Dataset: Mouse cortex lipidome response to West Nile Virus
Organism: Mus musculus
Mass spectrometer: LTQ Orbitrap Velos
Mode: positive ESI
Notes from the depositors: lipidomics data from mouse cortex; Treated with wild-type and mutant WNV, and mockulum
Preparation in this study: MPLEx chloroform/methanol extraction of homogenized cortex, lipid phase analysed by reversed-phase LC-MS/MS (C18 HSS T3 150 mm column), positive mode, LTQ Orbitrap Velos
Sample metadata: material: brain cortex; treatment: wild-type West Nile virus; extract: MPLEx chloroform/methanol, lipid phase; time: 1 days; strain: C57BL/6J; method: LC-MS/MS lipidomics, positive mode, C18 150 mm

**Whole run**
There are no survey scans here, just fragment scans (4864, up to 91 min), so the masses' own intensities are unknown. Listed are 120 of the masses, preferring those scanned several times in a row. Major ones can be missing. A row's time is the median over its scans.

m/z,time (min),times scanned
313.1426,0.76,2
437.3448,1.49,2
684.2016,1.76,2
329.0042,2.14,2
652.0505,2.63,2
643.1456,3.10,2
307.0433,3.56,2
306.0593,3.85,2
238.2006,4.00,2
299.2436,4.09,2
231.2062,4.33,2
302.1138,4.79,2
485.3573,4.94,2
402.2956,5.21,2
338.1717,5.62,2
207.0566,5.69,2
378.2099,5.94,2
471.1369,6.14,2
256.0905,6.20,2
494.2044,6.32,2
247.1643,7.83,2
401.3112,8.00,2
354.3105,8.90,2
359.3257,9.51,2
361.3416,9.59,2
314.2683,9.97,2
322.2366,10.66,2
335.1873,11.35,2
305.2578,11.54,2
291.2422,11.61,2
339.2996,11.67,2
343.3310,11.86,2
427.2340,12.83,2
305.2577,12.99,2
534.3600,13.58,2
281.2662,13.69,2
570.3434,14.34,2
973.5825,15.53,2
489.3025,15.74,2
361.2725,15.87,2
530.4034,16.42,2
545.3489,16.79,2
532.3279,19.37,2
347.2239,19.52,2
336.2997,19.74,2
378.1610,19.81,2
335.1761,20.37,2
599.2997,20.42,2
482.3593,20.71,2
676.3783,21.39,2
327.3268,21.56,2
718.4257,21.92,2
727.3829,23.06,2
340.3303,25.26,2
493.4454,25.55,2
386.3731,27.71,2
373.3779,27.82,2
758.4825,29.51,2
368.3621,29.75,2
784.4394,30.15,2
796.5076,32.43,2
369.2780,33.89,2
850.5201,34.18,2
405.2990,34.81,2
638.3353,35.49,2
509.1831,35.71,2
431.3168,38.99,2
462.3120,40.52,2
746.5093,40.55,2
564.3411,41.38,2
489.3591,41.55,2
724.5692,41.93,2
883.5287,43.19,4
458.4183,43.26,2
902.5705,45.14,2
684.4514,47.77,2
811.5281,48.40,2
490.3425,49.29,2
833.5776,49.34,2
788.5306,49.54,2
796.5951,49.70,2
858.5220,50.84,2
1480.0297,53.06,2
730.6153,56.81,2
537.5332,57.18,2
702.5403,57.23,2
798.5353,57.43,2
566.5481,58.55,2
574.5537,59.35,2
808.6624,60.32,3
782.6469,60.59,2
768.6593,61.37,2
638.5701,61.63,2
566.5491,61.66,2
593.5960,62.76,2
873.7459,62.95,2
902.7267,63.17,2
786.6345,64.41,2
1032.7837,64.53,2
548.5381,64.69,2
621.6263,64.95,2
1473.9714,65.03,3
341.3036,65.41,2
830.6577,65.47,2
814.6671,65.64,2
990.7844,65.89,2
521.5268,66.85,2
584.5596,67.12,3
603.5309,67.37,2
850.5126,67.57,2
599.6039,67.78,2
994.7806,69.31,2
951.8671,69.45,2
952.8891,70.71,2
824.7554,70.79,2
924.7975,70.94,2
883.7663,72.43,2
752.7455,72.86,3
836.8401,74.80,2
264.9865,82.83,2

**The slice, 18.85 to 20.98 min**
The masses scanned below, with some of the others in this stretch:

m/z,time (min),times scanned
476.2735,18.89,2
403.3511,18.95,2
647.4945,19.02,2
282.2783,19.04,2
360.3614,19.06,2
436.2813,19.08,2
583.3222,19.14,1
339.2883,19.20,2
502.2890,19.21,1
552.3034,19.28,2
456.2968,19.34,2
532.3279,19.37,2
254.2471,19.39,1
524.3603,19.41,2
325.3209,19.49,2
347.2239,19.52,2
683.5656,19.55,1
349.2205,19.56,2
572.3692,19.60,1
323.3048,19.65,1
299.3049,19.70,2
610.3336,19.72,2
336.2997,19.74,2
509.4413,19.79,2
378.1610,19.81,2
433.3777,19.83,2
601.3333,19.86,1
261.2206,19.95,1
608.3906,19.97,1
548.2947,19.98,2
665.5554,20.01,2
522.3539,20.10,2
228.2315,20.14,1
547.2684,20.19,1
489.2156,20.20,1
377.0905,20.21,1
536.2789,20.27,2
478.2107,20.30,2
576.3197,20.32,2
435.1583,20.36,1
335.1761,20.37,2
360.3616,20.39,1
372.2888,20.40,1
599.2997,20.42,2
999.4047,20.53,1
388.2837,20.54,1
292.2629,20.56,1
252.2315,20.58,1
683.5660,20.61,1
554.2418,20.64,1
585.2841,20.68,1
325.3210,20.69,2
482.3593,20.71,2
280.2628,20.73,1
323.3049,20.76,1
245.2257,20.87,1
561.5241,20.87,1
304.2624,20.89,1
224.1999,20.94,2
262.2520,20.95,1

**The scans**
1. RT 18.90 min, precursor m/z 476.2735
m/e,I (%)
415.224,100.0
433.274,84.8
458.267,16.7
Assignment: Best ion formula, uncertain: C21H44NNaO7P+. This scan alone may not settle the call.

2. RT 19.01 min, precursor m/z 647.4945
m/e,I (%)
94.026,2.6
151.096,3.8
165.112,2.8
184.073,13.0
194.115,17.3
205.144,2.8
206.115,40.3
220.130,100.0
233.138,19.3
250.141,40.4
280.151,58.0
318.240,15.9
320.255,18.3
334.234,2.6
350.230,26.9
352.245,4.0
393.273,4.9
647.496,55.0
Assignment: Ion C36H68N2NaO6+, likely [M+Na]+ of C36H68N2O6; structure open. Confidence 0.76.
Peaks:
- 194.115 C9H17NNaO2+
- 206.115 C10H17NNaO2+
- 220.130 C11H19NNaO2+
- 233.138 C11H21O5+
- 250.141 C12H21NNaO3+
- 280.151 C13H23NNaO4+
- 318.240 C18H33NNaO2+
- 320.255 C18H35NNaO2+
- 350.230 C18H33NNaO4+
- 647.496 precursor

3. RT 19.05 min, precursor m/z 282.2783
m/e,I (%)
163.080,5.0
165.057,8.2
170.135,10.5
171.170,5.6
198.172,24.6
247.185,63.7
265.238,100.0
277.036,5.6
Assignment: The ion is C18H36NO+.

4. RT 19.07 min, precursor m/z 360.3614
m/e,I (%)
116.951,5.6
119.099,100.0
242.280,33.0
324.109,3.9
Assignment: Best ion formula, uncertain: C25H46N+.

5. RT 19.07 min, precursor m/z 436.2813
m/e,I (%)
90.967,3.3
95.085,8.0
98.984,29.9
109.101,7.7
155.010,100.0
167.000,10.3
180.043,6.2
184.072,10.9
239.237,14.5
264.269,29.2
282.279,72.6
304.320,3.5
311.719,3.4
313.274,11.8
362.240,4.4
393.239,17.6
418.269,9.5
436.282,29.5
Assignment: A weak lead: LPE O-16:2, C21H42NO6P, [M+H]+. Confidence 0.68.
Peaks:
- 95.085 C7H11+
- 98.984 H4O4P+
- 109.101 C8H13+
- 155.010 C3H8O5P+
- 180.043 C5H11NO4P+
- 184.072 C5H15NO4P+
- 239.237 C16H31O+ loss of C5H12NO5P
- 264.269 C18H34N+ loss of C3H9O6P
- 282.279 C18H36NO+ loss of C3H7O5P
- 313.274 C19H37O3+ loss of C2H6NO3P
- 393.239 C19H38O6P+ loss of C2H5N
- 436.282 precursor

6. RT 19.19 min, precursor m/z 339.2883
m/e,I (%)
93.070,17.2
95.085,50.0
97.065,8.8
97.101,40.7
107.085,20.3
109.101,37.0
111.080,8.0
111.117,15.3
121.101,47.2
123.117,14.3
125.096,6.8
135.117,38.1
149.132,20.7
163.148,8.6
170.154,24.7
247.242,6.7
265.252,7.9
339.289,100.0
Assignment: Ion C21H39O3+, likely [M+H-H2O]+ of C21H40O4; structure open. Confidence 0.83.
Peaks:
- 93.070 C7H9+
- 95.085 C7H11+
- 97.065 C6H9O+
- 97.101 C7H13+
- 107.085 C8H11+
- 109.101 C8H13+
- 111.080 C7H11O+
- 111.117 C8H15+
- 121.101 C9H13+
- 123.117 C9H15+
- 125.096 C8H13O+
- 135.117 C10H15+
- 149.132 C11H17+ loss of C10H22O3
- 163.148 C12H19+ loss of C9H20O3
- 247.242 C18H31+ loss of C3H8O3
- 265.252 C18H33O+ loss of C3H6O2
- 339.289 precursor

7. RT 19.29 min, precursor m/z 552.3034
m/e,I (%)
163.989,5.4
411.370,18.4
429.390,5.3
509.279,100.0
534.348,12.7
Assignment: The ion is C27H48NNaO7P+. This scan alone may not settle the call. Some main peaks are unassigned, so the spectrum may be mixed.

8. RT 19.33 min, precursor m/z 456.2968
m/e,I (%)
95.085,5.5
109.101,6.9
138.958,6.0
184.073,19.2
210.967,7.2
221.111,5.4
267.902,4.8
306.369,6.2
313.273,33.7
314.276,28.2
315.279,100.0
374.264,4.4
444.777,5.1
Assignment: Mass differences fit C2H8NO4P to 315.279. Low-mass fragments fit 109.101 C8H13+, 95.085 C7H11+.

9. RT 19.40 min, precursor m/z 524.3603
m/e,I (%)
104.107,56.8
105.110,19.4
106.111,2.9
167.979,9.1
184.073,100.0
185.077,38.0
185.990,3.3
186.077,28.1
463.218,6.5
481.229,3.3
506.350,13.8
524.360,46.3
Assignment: Best ion formula, uncertain: C26H53NO7P+. Confidence 0.89. Likely class: Glycerophospholipids. What was isolated is the M+2 isotope of that ion.

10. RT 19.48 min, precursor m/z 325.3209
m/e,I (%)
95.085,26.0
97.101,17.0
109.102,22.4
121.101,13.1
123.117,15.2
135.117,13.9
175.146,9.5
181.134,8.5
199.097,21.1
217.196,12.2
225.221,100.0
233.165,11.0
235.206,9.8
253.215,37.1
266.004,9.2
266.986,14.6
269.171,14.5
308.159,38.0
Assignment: Best ion formula, uncertain: C20H41N2O+. This scan alone may not settle the call. Confidence 0.68.
Peaks:
- 95.085 C7H11+
- 97.101 C7H13+
- 109.102 C8H13+
- 121.101 C9H13+
- 123.117 C9H15+
- 135.117 C10H15+
- 225.221 C15H29O+ loss of C5H12N2

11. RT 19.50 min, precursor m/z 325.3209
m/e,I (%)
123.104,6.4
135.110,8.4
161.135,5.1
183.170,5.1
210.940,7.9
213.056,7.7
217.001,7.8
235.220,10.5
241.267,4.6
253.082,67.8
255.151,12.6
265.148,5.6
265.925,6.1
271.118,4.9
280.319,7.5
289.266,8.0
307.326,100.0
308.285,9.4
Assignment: Best ion formula, uncertain: C20H41N2O+. This scan alone may not settle the call. Some main peaks are unassigned, so the spectrum may be mixed.

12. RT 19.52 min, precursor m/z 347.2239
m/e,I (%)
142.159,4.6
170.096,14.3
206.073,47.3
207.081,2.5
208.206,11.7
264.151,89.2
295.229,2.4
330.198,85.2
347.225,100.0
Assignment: Best ion formula, uncertain: C21H32ClN2+. Confidence 0.66.
Peaks:
- 142.159 C9H20N+
- 170.096 C12H12N+ loss of C9H20ClN
- 206.073 C12H13ClN+ loss of C9H19N
- 208.206 C14H26N+ loss of C7H6ClN
- 264.151 C16H23ClN+ loss of C5H9N
- 330.198 C21H29ClN+ loss of NH3
- 347.225 precursor

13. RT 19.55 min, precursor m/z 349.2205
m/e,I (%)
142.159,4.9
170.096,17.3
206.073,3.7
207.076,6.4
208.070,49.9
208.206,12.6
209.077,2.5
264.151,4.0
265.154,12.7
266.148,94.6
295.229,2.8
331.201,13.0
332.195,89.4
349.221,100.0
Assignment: Mass differences fit NH3 to 332.195. Low-mass fragments fit 142.159 C9H20N+. Ranked ion formulas (unconfirmed): C16H30N4NaO3+ 0.27.

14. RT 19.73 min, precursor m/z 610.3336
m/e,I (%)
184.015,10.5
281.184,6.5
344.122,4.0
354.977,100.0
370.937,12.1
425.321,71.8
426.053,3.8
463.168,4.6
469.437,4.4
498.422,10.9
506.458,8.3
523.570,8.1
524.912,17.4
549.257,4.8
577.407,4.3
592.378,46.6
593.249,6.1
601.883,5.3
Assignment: Reads as siloxane background ion. This scan alone may not settle the call. Confidence 0.93.

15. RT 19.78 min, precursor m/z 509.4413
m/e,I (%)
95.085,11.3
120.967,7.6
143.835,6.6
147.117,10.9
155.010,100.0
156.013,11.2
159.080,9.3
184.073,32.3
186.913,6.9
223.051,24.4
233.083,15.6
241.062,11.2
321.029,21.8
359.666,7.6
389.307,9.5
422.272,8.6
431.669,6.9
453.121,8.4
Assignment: Low-mass fragments fit 147.117 C11H15+, 95.085 C7H11+.

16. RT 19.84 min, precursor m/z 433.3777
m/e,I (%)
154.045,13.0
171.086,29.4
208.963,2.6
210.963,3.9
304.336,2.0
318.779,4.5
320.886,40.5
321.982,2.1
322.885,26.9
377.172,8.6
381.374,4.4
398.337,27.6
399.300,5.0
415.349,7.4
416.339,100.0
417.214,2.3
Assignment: Best ion formula, uncertain: C27H49N2O2+. This scan alone may not settle the call.

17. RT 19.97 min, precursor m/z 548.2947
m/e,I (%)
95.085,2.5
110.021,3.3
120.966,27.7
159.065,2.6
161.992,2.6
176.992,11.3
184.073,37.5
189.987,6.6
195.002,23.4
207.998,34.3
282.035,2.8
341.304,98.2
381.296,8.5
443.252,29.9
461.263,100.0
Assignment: A weak lead: LPS 18:0, C24H48NO9P, [M+Na]+. Confidence 0.58.
Peaks:
- 176.992 C3H7NaO5P+
- 189.987 C3H6NNaO5P+
- 195.002 C3H9NaO6P+
- 207.998 C3H8NNaO6P+
- 341.304 C21H41O3+
- 381.296 C21H42NaO4+ loss of C3H6NO5P
- 443.252 C21H41NaO6P+ loss of C3H7NO3
- 461.263 C21H43NaO7P+ loss of C3H5NO2

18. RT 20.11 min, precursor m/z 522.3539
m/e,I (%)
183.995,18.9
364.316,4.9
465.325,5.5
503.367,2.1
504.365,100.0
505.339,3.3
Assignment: The ion is C26H53NO7P+. This scan alone may not settle the call. Some main peaks are unassigned, so the spectrum may be mixed.

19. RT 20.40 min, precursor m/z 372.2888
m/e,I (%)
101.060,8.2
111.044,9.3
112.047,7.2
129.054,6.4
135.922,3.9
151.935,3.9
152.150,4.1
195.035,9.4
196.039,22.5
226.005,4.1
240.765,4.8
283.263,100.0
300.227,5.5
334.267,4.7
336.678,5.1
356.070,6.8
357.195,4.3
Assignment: Ranked ion formulas (unconfirmed): C24H38NO2+ 0.65. If right, neutral C24H37NO2, [M+H]+. Under C24H38NO2+: assigned product ions: 283.263 C18H35O2+, 111.044 C6H7O2+, 101.060 C5H9O2+.

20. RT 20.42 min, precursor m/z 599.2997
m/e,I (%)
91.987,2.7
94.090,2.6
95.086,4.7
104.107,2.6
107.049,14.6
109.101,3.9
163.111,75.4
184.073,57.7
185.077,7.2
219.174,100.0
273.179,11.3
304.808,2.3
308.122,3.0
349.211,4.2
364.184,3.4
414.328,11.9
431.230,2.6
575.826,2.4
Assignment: Low-mass fragments fit 163.111 C11H15O+, 107.049 C7H7O+.

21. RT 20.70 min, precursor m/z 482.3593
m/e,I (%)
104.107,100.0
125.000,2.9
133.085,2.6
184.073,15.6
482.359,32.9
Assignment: Probably LPC O-16:0, C24H52NO6P, as [M+H]+. Confidence 0.84.
Peaks:
- 104.107 C5H14NO+
- 184.073 C5H15NO4P+
- 482.359 precursor

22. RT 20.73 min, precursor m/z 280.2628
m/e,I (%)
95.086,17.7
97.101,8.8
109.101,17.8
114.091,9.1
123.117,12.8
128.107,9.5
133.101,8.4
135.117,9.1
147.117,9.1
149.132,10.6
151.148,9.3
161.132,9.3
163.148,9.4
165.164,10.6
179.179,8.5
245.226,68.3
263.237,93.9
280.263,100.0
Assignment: A weak lead: FA 18:2 amide, C18H33NO, [M+H]+. Confidence 0.59.
Peaks:
- 95.086 C7H11+ loss of C11H23NO
- 97.101 C7H13+ loss of C11H21NO
- 109.101 C8H13+ loss of C10H21NO
- 114.091 C6H12NO+ loss of C12H22
- 123.117 C9H15+ loss of C9H19NO
- 128.107 C7H14NO+ loss of C11H20
- 133.101 C10H13+
- 135.117 C10H15+ loss of C8H19NO
- 147.117 C11H15+
- 149.132 C11H17+ loss of C7H17NO
- 151.148 C11H19+ loss of C7H15NO
- 163.148 C12H19+ loss of C6H15NO
- 165.164 C12H21+ loss of C6H13NO
- 179.179 C13H23+ loss of C5H11NO
- 245.226 C18H29+ loss of H2O + NH3
- 263.237 C18H31O+ loss of NH3
- 280.263 precursor

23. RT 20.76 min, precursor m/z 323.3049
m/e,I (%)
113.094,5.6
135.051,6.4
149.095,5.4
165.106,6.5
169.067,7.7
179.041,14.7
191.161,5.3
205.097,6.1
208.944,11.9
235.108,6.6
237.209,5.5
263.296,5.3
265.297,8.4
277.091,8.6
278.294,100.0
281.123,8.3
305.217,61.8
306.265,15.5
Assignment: The ion is C20H39N2O+. This scan alone may not settle the call. Some main peaks are unassigned, so the spectrum may be mixed.

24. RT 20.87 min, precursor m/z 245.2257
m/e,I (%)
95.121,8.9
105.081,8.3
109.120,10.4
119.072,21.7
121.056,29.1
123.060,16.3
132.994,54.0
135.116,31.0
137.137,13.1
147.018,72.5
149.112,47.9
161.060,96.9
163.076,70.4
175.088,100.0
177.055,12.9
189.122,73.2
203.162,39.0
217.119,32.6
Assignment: The ion is C18H29+. This scan alone may not settle the call. Some main peaks are unassigned, so the spectrum may be mixed.

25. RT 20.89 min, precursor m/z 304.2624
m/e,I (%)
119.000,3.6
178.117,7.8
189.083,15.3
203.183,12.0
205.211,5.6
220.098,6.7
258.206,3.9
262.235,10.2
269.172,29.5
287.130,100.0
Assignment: Best ion formula, uncertain: C20H34NO+. Some main peaks are unassigned, so the spectrum may be mixed.

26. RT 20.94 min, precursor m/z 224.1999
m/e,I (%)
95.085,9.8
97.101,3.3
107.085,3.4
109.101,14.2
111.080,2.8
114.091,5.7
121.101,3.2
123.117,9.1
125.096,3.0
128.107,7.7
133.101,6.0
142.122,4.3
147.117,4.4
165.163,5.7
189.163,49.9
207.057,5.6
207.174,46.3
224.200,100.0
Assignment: A weak lead: FA 14:2 amide, C14H25NO, [M+H]+. Confidence 0.72.
Peaks:
- 95.085 C7H11+ loss of C7H15NO
- 97.101 C7H13+ loss of C7H13NO
- 107.085 C8H11+ loss of C6H15NO
- 109.101 C8H13+ loss of C6H13NO
- 111.080 C7H11O+ loss of C7H15N
- 114.091 C6H12NO+ loss of C8H14
- 121.101 C9H13+ loss of C5H13NO
- 123.117 C9H15+ loss of C5H11NO
- 125.096 C8H13O+ loss of C6H13N
- 128.107 C7H14NO+ loss of C7H12
- 142.122 C8H16NO+ loss of C6H10
- 147.117 C11H15+
- 165.163 C12H21+ loss of C2H5NO
- 189.163 C14H21+ loss of H2O + NH3
- 207.174 C14H23O+ loss of NH3
- 224.200 precursor

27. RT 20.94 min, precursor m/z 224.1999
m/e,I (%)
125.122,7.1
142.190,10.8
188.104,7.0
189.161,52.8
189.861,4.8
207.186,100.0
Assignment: Best ion formula, uncertain: C14H26NO+. This scan alone may not settle the call. Some main peaks are unassigned, so the spectrum may be mixed.

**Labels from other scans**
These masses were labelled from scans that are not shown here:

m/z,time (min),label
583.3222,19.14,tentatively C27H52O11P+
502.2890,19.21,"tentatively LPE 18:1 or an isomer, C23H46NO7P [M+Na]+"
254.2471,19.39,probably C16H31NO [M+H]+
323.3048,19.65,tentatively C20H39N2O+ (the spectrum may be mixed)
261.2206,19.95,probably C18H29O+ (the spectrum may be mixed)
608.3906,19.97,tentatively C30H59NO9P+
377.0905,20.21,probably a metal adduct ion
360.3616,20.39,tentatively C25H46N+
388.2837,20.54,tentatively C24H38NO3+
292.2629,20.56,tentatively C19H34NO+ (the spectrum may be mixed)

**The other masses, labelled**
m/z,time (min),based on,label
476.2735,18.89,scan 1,tentatively C21H44NNaO7P+
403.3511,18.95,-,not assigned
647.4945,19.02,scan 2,probably C36H68N2O6 [M+Na]+
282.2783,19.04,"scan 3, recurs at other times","probably C18H36NO+ (perhaps background, or a peak's tail)"
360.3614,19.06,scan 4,tentatively C25H46N+
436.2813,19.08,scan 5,"tentatively LPE O-16:2, C21H42NO6P [M+H]+"
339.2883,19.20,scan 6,probably C21H40O4 [M+H-H2O]+
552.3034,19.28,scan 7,probably C27H48NNaO7P+ (the spectrum may be mixed)
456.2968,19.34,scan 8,not assigned
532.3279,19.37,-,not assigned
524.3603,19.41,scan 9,perhaps an isotope peak of C26H53NO7P+
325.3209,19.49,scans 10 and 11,tentatively C20H41N2O+
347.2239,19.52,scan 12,tentatively C21H32ClN2+
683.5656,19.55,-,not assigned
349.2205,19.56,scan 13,not assigned
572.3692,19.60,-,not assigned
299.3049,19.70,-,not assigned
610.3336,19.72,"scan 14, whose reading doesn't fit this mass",not assigned
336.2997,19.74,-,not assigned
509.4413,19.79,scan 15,not assigned
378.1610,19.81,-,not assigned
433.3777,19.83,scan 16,tentatively C27H49N2O2+
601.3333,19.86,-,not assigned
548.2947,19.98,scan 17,"tentatively LPS 18:0, C24H48NO9P [M+Na]+"
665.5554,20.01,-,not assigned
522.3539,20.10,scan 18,probably C26H53NO7P+ (the spectrum may be mixed)
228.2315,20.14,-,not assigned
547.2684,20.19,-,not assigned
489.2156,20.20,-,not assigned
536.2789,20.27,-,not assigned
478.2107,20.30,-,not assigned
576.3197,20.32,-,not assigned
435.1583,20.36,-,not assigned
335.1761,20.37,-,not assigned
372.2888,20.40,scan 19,not assigned
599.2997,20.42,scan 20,not assigned
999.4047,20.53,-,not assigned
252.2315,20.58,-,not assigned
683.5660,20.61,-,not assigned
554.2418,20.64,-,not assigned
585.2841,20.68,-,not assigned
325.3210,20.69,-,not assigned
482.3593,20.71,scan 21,"likely LPC O-16:0, C24H52NO6P [M+H]+"
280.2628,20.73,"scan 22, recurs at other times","tentatively FA 18:2 amide, C18H33NO [M+H]+ (perhaps background, or a peak's tail)"
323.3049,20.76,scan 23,probably C20H39N2O+ (the spectrum may be mixed)
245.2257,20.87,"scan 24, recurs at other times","probably C18H29+ (the spectrum may be mixed) (perhaps background, or a peak's tail)"
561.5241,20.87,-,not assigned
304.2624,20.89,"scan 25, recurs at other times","tentatively C20H34NO+ (the spectrum may be mixed) (perhaps background, or a peak's tail)"
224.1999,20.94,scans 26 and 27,"tentatively FA 14:2 amide, C14H25NO [M+H]+"
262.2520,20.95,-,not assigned